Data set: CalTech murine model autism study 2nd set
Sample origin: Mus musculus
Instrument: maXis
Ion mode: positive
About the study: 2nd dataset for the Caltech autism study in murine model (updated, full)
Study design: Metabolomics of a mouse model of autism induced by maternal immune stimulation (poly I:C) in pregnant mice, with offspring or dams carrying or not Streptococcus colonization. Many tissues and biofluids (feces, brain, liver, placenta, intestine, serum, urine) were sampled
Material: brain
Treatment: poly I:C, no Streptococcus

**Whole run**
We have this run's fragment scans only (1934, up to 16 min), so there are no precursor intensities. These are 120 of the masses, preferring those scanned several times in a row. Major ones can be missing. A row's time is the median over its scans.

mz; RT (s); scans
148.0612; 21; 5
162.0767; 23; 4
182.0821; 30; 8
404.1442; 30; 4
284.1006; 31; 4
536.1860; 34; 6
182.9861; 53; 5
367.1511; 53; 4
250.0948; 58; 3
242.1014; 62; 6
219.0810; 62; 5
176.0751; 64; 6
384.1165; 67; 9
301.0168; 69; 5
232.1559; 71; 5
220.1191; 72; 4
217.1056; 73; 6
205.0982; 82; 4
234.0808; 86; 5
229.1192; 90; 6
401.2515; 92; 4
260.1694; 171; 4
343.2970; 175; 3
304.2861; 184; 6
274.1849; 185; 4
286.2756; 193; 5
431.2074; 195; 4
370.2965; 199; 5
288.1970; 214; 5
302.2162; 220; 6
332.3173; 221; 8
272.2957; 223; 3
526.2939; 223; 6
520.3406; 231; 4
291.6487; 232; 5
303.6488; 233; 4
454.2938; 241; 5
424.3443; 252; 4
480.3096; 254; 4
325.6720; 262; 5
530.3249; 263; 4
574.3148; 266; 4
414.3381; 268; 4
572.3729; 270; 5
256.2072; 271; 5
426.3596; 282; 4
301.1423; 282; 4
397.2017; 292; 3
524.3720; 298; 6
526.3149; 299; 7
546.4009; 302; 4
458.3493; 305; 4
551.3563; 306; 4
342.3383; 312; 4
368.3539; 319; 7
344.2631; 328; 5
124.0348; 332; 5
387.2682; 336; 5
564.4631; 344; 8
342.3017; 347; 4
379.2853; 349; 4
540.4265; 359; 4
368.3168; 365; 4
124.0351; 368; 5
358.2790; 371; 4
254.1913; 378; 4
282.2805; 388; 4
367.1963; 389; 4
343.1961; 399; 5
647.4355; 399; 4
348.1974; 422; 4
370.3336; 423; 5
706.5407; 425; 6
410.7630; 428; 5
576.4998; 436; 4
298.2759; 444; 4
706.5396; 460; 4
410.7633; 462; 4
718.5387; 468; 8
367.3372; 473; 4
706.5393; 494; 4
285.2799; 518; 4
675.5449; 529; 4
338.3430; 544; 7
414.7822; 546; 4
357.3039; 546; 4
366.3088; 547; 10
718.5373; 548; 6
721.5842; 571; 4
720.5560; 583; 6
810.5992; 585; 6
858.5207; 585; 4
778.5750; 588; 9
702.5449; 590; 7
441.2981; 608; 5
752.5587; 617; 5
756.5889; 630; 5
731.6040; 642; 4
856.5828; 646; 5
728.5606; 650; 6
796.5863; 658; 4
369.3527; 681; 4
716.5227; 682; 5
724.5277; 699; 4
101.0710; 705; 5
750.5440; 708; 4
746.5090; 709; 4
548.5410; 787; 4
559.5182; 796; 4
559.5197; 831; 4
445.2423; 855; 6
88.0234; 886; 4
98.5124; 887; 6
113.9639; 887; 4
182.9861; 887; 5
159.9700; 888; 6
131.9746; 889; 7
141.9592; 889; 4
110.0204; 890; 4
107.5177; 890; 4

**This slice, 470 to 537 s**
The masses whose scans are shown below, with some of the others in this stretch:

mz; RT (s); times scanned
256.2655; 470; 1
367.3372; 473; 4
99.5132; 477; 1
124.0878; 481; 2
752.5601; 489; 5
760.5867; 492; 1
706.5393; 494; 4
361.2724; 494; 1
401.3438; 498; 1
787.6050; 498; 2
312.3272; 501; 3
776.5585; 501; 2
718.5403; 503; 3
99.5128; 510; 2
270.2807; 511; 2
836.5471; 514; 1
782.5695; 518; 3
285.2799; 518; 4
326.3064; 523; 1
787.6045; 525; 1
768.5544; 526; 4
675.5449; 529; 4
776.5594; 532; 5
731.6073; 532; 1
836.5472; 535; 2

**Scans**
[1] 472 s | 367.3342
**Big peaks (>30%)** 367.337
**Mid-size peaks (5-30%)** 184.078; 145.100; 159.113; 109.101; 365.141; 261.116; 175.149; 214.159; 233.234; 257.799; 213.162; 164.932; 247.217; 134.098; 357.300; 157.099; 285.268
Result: Composition C27H43+; not identified further. A better scan would help confirm this.

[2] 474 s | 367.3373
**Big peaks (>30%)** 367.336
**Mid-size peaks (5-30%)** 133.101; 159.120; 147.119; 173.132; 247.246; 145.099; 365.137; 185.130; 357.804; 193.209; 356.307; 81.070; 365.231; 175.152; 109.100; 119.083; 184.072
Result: By mass alone: 133.101 C10H13+, 81.070 C6H9+.

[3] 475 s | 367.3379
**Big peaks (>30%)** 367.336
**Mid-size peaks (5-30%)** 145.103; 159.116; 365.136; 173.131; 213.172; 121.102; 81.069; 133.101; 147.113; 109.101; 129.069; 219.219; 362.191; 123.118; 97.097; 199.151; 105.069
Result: Ion formula probably C27H43+.

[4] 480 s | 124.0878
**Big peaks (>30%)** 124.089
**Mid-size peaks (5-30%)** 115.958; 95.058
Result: Ion formula probably C6H10N3+. A better scan would help confirm this.

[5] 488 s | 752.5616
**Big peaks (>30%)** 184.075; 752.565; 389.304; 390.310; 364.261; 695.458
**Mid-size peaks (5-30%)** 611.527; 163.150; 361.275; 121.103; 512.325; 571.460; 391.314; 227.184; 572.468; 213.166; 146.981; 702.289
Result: Ion formula probably C43H79NO7P+. Estimated probability 0.60. Likely class: Glycerophospholipids.
Peak assignments:
  121.103 C9H13+
  163.150 C12H19+
  184.075 C5H15NO4P+
  213.166 C16H21+
  361.275 C23H37O3+
  364.261 C18H39NO4P+
  389.304 C25H41O3+
  512.325 C28H49O6P+•
  572.468 C36H62NO4+ (loss of C7H17O3P)

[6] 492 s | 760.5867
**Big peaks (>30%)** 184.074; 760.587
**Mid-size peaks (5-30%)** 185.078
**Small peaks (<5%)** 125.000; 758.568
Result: phosphatidylcholine; PC 34:1; C42H82NO8P; [M+H]+.
Peak assignments:
  184.074 C5H15NO4P+
  760.587 C42H83NO8P+ (precursor)

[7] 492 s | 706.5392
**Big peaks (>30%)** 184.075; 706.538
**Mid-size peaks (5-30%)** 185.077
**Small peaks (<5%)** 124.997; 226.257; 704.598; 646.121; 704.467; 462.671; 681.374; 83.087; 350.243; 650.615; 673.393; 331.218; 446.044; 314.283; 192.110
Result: phosphatidylcholine; PC 30:0; C38H76NO8P; [M+H]+.
Peak assignments:
  184.075 C5H15NO4P+
  706.538 C38H77NO8P+ (precursor)

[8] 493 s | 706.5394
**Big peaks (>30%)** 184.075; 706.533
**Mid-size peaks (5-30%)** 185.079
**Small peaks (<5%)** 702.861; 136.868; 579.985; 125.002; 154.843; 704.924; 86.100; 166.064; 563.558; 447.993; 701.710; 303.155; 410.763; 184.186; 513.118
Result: Fragments are those of a phosphatidylcholine. Mass fits PC 30:0, C38H76NO8P, as [M+H]+.
Peak assignments:
  184.075 C5H15NO4P+

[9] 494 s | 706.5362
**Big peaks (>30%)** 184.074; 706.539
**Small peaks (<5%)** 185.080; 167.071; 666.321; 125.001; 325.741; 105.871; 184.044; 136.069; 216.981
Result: PC 30:0, C38H76NO8P, [M+H]+; phosphatidylcholine by its class-specific fragments.
Peak assignments:
  184.074 C5H15NO4P+
  185.080 C9H13O4+
  706.539 C38H77NO8P+ (precursor)

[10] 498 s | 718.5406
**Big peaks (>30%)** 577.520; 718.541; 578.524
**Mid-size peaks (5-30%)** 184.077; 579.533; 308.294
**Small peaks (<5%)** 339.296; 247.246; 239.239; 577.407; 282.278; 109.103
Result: Composition C39H77NO8P+; not identified further. Estimated probability 1.00. Likely class: Glycerophospholipids.
Peak assignments:
  184.077 C12H10NO+
  577.520 C37H69O4+ (loss of C2H8NO4P)
  718.541 C39H77NO8P+ (precursor)

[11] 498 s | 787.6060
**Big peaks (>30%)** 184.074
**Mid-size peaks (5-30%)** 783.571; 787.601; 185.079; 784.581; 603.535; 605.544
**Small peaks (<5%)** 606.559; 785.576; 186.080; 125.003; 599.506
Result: Composition C44H85NO8P+; not identified further. Estimated probability 0.94. Likely class: Glycerophospholipids. What was isolated is the M+1 isotope of that ion.

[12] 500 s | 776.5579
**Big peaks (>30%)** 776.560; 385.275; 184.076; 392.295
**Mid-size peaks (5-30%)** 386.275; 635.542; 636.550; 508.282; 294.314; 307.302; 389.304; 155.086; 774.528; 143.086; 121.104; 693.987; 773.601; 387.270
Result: Composition C45H79NO7P+; not identified further. Estimated probability 1.00.
Peak assignments:
  143.086 C11H11+
  155.086 C12H11+
  307.302 C21H39O+
  389.304 C25H41O3+
  508.282 C27H43NO6P+
  635.542 C43H71O3+ (loss of C2H8NO4P)
  636.550 C39H75NO3P+ (loss of C6H4O4)
  776.560 C45H79NO7P+ (precursor)

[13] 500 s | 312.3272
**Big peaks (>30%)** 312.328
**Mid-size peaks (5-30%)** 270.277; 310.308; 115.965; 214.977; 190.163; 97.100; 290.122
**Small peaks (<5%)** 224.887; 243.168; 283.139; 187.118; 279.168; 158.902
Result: Ion formula probably C20H42NO+. A better scan would help confirm this.

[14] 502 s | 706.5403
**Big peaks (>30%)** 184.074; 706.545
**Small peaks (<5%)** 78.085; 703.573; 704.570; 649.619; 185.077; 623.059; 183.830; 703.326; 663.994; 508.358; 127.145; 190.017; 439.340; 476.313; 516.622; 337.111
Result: Lipid: PC 30:0 (C38H76NO8P, [M+H]+).
Peak assignments:
  184.074 C5H15NO4P+
  706.545 C38H77NO8P+ (precursor)

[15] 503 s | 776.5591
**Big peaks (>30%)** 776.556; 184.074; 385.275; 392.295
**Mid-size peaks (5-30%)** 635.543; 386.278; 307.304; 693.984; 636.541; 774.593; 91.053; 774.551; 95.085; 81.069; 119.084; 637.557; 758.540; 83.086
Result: Composition C45H79NO7P+; not identified further. Estimated probability 1.00. Likely class: Glycerophospholipids.
Peak assignments:
  83.086 C6H11+
  95.085 C7H11+
  184.074 C5H15NO4P+
  635.543 C43H71O3+ (loss of C2H8NO4P)
  636.541 C42H70NO3+ (loss of C3H9O4P)
  637.557 C43H73O3+ (loss of C2H6NO4P)
  776.556 C45H79NO7P+ (precursor)

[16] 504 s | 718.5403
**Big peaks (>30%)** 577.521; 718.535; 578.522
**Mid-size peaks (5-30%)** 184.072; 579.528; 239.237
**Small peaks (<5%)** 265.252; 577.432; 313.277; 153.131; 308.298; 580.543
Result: Composition C39H77NO8P+; not identified further. Estimated probability 1.00. Likely class: Glycerophospholipids.
Peak assignments:
  239.237 C16H31O+
  265.252 C18H33O+
  577.521 C37H69O4+ (loss of C2H8NO4P)
  718.535 C39H77NO8P+ (precursor)

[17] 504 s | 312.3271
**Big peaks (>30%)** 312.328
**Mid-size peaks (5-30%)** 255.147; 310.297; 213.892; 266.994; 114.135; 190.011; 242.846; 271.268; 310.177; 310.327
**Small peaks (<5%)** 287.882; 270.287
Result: Ion formula probably C20H42NO+. A better scan would help confirm this.

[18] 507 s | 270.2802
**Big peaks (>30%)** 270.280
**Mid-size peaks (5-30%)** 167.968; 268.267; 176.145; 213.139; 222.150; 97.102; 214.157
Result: Ion formula probably C17H36NO+.

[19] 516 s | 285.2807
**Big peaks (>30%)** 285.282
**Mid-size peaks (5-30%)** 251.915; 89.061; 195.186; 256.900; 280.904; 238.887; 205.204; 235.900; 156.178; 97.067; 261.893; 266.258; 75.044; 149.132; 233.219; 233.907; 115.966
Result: Ion formula probably C18H37O2+. A better scan would help confirm this.

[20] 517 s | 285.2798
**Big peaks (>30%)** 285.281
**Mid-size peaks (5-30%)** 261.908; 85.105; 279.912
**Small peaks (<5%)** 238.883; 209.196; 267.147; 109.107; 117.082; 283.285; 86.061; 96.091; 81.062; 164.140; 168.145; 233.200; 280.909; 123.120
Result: Ion formula probably C18H37O2+.

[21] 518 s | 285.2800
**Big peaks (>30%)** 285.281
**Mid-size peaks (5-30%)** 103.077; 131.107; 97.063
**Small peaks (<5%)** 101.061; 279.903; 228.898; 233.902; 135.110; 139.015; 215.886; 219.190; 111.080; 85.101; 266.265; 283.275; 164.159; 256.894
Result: Composition C18H37O2+; not identified further.

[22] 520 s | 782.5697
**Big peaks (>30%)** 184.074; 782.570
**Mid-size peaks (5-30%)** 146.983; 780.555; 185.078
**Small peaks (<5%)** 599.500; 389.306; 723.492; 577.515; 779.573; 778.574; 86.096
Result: Ion formula probably C44H81NO8P+. Estimated probability 0.70. Likely class: Glycerophospholipids.
Peak assignments:
  184.074 C5H15NO4P+
  782.570 C44H81NO8P+ (precursor)

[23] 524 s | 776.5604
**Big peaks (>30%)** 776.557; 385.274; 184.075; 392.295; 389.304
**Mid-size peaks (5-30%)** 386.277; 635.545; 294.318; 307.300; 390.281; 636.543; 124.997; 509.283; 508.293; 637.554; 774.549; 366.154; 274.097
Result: Composition C45H79NO7P+; not identified further. Estimated probability 0.98. Likely class: Glycerophospholipids.
Peak assignments:
  184.075 C5H15NO4P+
  294.318 C20H40N+
  307.300 C21H39O+
  389.304 C25H41O3+
  508.293 C28H45O6P+•
  635.545 C43H71O3+ (loss of C2H8NO4P)

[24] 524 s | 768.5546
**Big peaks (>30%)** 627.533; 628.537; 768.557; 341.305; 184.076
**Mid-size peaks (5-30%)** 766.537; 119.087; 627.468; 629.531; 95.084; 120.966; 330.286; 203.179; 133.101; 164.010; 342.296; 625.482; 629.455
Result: Composition C43H79NO8P+; not identified further. Estimated probability 0.98. Likely class: Glycerophospholipids.
Peak assignments:
  119.087 C9H11+
  133.101 C10H13+
  164.010 C4H7NO4P+
  184.076 C12H10NO+
  341.305 C21H41O3+
  627.533 C41H71O4+ (loss of C2H8NO4P)
  629.455 C35H66O7P+ (loss of C8H13NO)
  629.531 C37H74O5P+ (loss of C6H5NO3)
  768.557 C43H79NO8P+ (precursor)

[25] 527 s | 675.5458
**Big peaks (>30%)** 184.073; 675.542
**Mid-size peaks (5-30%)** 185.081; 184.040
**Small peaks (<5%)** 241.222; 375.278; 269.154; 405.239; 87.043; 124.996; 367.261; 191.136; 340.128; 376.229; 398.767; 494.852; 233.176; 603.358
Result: Lipid: SM 32:1;O2 (C37H75N2O6P, [M+H]+).
Peak assignments:
  184.073 C5H15NO4P+
  675.542 C37H76N2O6P+ (precursor)

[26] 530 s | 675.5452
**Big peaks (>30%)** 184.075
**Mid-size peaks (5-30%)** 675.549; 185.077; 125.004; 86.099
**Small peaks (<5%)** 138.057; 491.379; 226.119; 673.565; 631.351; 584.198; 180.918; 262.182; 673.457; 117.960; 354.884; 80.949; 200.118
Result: Lipid: SM 32:1;O2 (C37H75N2O6P, [M+H]+).
Peak assignments:
  138.057 C7H8NO2+
  184.075 C5H15NO4P+
  675.549 C37H76N2O6P+ (precursor)

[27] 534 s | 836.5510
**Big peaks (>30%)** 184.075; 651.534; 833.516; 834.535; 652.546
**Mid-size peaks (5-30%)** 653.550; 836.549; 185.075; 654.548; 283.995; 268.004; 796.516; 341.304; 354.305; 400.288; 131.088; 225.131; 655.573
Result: Likely formula C46H78NO10P ([M+H]+, ion C46H79NO10P+). Estimated probability 0.87. Likely class: Glycerophospholipids. A better scan would help confirm this.
Peak assignments:
  184.075 C5H15NO4P+
  283.995 C10H7NO7P+
  341.304 C21H41O3+
  400.288 C25H38NO3+
  652.546 C39H75NO4P+ (loss of C7H4O6)
  655.573 C43H75O4+ (loss of C3H4NO6P)
  796.516 C43H75NO10P+ (loss of C3H4)
  836.549 C46H79NO10P+ (precursor)

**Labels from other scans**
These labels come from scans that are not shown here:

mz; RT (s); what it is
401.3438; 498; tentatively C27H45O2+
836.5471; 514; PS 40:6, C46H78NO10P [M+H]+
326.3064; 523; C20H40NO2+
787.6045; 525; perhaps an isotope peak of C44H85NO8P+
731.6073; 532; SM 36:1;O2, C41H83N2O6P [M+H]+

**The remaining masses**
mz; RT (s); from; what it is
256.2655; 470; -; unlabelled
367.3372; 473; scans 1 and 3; probably C27H43+
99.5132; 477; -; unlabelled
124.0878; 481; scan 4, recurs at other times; tentatively C6H10N3+ (perhaps background, or a peak's tail)
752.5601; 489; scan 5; tentatively C43H79NO7P+
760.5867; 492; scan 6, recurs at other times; PC 34:1, C42H82NO8P [M+H]+ (perhaps background, or a peak's tail)
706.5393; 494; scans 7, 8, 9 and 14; PC 30:0, C38H76NO8P [M+H]+
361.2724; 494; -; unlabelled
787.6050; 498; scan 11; perhaps an isotope peak of C44H85NO8P+
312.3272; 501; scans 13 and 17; tentatively C20H42NO+
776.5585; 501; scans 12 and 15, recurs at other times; C45H79NO7P+ (perhaps background, or a peak's tail)
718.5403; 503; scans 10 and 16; C39H77NO8P+
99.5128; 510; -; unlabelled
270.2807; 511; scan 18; tentatively C17H36NO+
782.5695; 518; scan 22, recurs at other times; tentatively C44H81NO8P+ (perhaps background, or a peak's tail)
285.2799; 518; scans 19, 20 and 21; tentatively C18H37O2+
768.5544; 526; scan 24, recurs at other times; C43H79NO8P+ (perhaps background, or a peak's tail)
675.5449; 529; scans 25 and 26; SM 32:1;O2, C37H75N2O6P [M+H]+
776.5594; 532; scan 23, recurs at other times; C45H79NO7P+ (perhaps background, or a peak's tail)
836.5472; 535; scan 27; probably C46H78NO10P [M+H]+